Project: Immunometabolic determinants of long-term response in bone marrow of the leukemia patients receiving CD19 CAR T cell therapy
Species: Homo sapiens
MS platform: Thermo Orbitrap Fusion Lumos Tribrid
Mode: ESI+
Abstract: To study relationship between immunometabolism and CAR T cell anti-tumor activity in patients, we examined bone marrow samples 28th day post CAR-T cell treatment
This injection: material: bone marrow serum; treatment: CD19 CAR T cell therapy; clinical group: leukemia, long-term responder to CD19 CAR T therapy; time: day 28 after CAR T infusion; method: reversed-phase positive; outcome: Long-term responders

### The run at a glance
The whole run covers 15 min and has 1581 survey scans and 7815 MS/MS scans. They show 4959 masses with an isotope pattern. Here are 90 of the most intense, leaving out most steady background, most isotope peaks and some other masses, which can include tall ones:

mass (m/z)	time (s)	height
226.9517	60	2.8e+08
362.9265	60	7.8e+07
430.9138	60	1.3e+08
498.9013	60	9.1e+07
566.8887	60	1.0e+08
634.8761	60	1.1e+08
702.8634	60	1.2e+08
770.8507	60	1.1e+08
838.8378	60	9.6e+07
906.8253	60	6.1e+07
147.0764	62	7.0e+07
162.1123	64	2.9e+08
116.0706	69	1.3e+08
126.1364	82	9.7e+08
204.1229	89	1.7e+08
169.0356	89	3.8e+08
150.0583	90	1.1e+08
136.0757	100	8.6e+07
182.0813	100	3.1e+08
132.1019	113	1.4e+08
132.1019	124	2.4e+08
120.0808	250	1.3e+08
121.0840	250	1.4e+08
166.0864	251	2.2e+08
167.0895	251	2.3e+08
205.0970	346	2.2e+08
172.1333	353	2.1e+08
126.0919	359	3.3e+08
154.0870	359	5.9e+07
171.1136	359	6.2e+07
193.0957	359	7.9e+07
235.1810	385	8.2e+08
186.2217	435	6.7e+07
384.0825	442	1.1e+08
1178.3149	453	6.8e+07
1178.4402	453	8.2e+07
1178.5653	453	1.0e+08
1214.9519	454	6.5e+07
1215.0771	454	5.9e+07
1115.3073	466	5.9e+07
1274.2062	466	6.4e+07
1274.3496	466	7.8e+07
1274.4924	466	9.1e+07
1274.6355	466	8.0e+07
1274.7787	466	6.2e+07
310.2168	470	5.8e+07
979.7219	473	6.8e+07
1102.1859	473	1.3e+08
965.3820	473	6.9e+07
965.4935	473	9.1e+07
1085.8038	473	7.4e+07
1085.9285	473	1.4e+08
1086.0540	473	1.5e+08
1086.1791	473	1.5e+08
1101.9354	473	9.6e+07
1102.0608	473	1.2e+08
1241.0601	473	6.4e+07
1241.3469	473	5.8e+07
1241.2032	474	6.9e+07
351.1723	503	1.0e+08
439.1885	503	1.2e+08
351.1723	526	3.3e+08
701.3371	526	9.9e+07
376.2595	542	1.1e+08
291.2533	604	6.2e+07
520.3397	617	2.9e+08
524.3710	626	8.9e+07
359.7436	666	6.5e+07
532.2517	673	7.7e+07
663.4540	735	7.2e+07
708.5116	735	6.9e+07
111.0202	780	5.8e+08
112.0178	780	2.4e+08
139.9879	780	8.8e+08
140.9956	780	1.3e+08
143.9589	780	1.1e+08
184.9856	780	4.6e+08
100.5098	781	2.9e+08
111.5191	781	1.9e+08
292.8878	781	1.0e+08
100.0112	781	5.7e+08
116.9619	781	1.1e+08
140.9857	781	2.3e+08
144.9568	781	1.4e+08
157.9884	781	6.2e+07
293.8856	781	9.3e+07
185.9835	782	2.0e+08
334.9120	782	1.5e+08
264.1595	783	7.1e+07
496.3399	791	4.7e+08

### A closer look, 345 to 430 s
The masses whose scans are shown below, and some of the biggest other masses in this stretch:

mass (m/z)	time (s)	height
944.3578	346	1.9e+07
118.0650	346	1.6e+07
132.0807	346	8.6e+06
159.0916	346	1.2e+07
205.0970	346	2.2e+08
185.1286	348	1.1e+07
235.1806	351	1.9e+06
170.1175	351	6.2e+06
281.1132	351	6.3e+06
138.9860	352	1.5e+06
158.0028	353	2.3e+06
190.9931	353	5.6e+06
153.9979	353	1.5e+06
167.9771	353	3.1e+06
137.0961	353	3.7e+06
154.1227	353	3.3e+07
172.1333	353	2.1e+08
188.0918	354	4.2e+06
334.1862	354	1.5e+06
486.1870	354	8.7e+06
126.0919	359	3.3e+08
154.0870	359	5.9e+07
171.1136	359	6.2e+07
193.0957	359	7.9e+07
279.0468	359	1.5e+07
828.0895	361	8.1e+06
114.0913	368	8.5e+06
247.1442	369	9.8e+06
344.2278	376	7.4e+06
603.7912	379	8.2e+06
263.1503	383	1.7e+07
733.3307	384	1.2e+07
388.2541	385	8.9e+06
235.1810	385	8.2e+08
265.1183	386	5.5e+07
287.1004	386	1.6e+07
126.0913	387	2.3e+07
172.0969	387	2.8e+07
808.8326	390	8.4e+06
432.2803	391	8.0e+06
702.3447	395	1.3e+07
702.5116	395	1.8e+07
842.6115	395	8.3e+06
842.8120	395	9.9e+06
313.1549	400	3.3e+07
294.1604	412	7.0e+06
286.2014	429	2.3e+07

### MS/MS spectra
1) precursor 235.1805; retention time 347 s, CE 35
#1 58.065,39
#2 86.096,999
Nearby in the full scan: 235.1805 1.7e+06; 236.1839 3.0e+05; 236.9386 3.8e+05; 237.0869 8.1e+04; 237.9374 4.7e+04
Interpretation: Likely formula C14H22N2O ([M+H]+, ion C14H23N2O+).

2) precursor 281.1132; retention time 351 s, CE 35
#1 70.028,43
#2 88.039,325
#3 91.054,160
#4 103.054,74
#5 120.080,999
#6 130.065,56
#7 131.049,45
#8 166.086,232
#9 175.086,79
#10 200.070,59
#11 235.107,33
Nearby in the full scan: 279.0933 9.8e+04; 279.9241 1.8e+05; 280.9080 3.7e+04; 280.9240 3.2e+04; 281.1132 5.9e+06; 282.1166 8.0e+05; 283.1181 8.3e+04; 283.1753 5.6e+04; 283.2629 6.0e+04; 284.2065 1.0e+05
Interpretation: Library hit: Asp-Phe; C13H16N2O5; [M+H]+; NC(CC(=O)O)C(O)=NC(Cc1ccccc1)C(=O)O. Isomers are not excluded. Class: Organic acids and derivatives / Carboxylic acids and derivatives.

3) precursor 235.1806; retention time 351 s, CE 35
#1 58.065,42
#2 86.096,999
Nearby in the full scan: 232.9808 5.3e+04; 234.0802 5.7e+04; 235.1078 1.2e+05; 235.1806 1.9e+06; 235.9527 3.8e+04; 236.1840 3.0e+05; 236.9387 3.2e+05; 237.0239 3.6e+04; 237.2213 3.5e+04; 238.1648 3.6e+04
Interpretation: Likely formula C14H22N2O ([M+H]+, ion C14H23N2O+).

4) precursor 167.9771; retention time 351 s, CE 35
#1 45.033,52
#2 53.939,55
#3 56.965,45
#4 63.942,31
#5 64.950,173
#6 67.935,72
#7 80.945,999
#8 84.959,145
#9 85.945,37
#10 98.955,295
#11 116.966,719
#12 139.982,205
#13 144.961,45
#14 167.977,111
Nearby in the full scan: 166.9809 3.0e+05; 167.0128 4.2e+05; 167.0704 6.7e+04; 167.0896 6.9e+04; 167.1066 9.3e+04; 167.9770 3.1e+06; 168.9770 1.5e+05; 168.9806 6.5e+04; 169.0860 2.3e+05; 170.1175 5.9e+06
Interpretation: Likely inorganic or metal-containing ion.

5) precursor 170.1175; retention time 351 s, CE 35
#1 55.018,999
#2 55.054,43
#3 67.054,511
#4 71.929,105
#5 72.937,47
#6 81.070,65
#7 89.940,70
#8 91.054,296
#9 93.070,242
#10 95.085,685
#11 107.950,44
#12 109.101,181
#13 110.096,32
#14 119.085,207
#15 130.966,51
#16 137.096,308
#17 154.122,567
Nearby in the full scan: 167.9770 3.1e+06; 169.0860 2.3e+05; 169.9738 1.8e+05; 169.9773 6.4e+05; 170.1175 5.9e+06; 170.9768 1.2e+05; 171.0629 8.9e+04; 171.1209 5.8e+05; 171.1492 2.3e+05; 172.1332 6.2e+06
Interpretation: Composition C9H16NO2+; not identified further.

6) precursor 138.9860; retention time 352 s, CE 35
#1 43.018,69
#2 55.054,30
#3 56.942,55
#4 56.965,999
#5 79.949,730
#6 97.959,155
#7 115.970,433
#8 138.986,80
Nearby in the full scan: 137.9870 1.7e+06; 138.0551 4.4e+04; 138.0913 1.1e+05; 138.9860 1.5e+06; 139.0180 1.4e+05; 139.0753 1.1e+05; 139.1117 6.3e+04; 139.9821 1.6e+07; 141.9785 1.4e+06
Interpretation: Likely inorganic or metal-containing ion.

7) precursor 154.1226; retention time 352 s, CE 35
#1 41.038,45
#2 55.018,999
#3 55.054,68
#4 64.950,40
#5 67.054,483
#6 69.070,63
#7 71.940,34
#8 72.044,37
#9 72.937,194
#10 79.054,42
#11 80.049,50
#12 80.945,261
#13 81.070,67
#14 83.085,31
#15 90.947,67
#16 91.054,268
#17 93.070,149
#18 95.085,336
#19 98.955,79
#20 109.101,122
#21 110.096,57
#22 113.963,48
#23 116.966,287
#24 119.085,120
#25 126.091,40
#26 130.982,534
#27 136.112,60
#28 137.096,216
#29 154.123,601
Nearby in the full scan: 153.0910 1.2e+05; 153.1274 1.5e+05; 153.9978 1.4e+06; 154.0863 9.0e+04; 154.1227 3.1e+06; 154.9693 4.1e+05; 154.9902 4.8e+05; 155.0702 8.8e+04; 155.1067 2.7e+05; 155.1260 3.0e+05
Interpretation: Composition C9H16NO+; not identified further. Class: Carboxylic acids and derivatives.

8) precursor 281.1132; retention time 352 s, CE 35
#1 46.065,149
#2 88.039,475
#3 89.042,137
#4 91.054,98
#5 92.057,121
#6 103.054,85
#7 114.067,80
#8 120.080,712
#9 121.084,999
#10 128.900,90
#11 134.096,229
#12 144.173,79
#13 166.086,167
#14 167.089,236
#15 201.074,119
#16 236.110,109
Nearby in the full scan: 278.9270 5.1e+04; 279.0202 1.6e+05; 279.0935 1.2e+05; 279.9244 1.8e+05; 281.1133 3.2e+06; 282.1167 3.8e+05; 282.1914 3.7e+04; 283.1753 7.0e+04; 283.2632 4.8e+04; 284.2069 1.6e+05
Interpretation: Composition C13H17N2O5+; not identified further. Class: Carboxylic acids and derivatives.

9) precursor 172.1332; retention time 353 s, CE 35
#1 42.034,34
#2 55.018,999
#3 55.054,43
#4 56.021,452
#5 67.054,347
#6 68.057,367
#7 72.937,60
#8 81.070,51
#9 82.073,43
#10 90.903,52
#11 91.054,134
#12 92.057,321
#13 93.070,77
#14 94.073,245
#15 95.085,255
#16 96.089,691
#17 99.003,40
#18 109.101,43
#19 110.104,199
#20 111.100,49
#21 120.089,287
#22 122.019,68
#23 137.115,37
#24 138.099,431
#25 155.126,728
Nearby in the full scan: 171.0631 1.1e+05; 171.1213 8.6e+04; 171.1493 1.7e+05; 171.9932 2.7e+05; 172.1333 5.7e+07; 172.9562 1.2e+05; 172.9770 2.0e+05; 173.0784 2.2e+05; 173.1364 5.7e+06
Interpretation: Composition C9H18NO2+; not identified further. Much of the strong signal is not assigned to this ion.

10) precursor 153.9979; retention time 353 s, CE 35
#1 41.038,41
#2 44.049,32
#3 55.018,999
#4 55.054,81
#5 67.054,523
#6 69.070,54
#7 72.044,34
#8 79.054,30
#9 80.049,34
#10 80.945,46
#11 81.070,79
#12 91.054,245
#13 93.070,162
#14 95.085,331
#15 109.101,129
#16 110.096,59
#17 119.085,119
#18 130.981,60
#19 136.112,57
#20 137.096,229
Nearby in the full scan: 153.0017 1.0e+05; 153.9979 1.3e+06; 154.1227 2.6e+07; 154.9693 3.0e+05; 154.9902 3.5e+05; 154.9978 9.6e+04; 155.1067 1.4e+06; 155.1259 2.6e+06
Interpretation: Likely inorganic or metal-containing ion. A better scan would help confirm this. The spectrum may be mixed.

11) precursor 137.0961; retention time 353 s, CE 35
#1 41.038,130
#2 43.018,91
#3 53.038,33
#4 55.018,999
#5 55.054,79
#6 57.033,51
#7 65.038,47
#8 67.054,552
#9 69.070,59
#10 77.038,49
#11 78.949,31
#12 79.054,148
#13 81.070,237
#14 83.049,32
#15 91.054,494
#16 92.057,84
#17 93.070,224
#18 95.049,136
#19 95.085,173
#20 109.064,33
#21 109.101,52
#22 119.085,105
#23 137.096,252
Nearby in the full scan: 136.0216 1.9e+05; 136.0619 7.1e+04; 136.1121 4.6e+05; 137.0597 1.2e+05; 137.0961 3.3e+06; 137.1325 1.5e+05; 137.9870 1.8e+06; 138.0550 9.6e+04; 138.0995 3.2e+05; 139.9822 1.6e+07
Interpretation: Composition C9H13O+; not identified further.

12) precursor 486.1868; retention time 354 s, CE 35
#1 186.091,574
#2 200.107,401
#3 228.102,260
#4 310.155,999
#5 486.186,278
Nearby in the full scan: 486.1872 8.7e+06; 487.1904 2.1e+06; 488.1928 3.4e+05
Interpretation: Likely formula C24H27N3O8 ([M+H]+, ion C24H28N3O8+). Class: Indoles and derivatives.
Chance of each structure for C24H27N3O8 [M+H]+: 0.59 Cc1nccn1CC1CCc2c(c3cccc(OC4OC(C(=O)O)C(O)C(O)C4O)c3n2C)C1=O | 0.41 something else

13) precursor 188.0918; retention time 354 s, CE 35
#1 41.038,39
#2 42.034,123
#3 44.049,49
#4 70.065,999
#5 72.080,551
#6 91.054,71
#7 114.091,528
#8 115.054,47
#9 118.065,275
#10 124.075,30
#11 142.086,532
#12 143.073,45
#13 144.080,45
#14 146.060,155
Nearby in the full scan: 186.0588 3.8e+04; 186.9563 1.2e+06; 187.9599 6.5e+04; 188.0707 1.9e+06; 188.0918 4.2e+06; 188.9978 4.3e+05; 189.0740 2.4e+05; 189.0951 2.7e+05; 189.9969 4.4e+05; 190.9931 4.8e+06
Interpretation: Likely formula C8H13NO4 ([M+H]+, ion C8H14NO4+). Class: Carboxylic acids and derivatives.
Chance of each structure for C8H13NO4 [M+H]+: 0.07 CCC(C(=O)O)N1CCC(O)C1=O (in silico) | 0.03 2-[(2R,5R)-2,5-dimethyl-3-oxomorpholin-4-yl]acetic acid, CC1OCC(C)N(CC(=O)O)C1=O | 0.90 something else

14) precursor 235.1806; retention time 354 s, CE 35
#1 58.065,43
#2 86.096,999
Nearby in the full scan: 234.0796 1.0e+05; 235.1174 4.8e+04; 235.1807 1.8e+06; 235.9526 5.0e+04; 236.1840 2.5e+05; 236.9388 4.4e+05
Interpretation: Likely formula C14H22N2O ([M+H]+, ion C14H23N2O+).

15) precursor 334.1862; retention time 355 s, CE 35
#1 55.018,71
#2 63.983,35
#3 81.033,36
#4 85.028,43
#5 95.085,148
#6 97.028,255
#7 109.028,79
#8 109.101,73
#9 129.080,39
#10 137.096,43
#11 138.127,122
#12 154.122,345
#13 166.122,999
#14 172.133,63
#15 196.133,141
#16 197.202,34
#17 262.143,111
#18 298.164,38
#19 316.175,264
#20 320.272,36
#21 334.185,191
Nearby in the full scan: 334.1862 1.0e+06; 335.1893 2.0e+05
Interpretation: Likely formula C15H27NO7 ([M+H]+, ion C15H28NO7+).
Chance of each structure for C15H27NO7 [M+H]+: 0.11 O=C(O)CC1(CNCC(=O)C(O)C(O)C(O)CO)CCCCC1 (in silico) | 0.89 something else

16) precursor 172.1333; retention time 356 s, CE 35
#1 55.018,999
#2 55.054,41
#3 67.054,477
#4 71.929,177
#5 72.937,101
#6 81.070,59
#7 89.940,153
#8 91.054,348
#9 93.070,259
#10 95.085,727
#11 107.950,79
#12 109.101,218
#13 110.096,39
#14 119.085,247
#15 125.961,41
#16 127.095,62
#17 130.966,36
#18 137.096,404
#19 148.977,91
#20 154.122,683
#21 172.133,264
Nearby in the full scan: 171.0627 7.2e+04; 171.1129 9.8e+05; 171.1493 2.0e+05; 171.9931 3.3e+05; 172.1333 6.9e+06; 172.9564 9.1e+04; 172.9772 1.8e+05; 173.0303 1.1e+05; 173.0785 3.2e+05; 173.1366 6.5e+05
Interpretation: [M+H]+ of gabapentin (C9H17NO2); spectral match. NCC1(CC(=O)O)CCCCC1. (Organic acids and derivatives / Carboxylic acids and derivatives)

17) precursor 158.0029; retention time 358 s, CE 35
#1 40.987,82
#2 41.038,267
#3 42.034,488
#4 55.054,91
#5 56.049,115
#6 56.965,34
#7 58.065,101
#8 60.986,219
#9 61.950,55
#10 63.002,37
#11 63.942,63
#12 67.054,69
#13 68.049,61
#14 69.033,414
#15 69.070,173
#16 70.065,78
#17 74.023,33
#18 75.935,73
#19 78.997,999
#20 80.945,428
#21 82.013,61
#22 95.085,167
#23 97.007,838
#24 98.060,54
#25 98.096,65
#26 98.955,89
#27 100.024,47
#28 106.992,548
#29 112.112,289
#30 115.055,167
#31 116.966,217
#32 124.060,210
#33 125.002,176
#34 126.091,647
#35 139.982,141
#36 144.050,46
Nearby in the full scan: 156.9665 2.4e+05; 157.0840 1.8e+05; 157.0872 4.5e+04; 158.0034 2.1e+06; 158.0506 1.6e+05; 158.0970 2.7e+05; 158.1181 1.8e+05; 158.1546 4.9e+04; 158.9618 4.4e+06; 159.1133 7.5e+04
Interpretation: Small ions: 42.034 C2H4N+.

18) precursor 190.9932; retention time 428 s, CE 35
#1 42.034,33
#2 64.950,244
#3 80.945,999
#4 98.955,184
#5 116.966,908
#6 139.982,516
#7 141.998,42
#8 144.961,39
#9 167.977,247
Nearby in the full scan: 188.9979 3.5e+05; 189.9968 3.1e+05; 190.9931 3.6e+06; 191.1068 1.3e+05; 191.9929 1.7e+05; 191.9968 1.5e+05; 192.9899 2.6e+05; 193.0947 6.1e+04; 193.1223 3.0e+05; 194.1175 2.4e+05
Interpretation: Likely inorganic or metal-containing ion.

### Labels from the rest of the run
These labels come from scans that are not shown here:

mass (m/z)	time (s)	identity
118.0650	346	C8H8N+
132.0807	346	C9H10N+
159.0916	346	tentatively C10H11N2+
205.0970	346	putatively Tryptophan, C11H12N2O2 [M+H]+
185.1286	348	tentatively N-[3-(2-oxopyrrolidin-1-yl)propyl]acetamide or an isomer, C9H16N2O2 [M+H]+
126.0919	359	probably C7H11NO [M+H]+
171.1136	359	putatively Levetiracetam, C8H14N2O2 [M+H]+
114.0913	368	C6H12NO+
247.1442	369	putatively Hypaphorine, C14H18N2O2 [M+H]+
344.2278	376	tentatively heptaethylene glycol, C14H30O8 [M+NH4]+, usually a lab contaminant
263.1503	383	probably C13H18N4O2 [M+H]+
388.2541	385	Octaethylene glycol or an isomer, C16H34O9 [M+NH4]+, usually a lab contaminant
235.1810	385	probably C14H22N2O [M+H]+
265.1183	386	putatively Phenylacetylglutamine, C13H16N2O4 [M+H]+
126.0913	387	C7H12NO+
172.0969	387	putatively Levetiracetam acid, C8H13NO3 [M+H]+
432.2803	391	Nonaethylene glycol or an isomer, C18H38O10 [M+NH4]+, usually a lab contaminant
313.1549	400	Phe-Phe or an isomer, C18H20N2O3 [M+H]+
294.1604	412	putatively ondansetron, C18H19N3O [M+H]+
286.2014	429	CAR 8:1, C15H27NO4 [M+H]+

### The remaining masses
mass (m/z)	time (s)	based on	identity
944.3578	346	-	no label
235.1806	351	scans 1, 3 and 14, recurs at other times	probably C14H22N2O [M+H]+ (perhaps background, or a peak's tail)
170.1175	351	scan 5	C9H16NO2+
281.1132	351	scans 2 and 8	putatively Asp-Phe, C13H16N2O5 [M+H]+
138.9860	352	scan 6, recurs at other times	probably an inorganic or metal-containing ion (perhaps background, or a peak's tail)
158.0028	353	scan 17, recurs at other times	no label (perhaps background, or a peak's tail)
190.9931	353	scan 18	probably an inorganic or metal-containing ion
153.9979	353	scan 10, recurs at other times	probably an inorganic or metal-containing ion (perhaps background, or a peak's tail)
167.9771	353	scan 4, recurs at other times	probably an inorganic or metal-containing ion (perhaps background, or a peak's tail)
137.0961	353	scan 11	C9H13O+
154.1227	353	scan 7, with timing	probably [M+H-H2O]+ of the molecule that gives 172.1333 (putatively gabapentin)
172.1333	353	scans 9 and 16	putatively gabapentin, C9H17NO2 [M+H]+
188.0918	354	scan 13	probably C8H13NO4 [M+H]+
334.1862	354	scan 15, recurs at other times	probably C15H27NO7 [M+H]+ (perhaps background, or a peak's tail)
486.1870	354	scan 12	probably C24H27N3O8 [M+H]+
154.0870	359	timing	probably [M+H-NH3]+ of the molecule that gives 171.1136 (putatively Levetiracetam)
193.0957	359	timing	probably [M+Na]+ of the molecule that gives 171.1136 (putatively Levetiracetam)
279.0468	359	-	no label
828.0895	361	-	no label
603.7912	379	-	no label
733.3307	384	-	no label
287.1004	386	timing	probably [M+Na]+ of the molecule that gives 265.1183 (putatively Phenylacetylglutamine)
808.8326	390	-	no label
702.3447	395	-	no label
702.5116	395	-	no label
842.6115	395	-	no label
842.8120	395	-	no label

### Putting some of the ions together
- At 353 s, 2 masses probably come from one molecule, putatively gabapentin (C9H17NO2): 172.1333 [M+H]+ and 154.1227 [M+H-H2O]+.
- At 359 s, 3 masses probably come from one molecule, putatively Levetiracetam (C8H14N2O2): 171.1136 [M+H]+, 193.0957 [M+Na]+ and 154.0870 [M+H-NH3]+.
- At 386 s, 2 masses probably come from one molecule, putatively Phenylacetylglutamine (C13H16N2O4): 265.1183 [M+H]+ and 287.1004 [M+Na]+.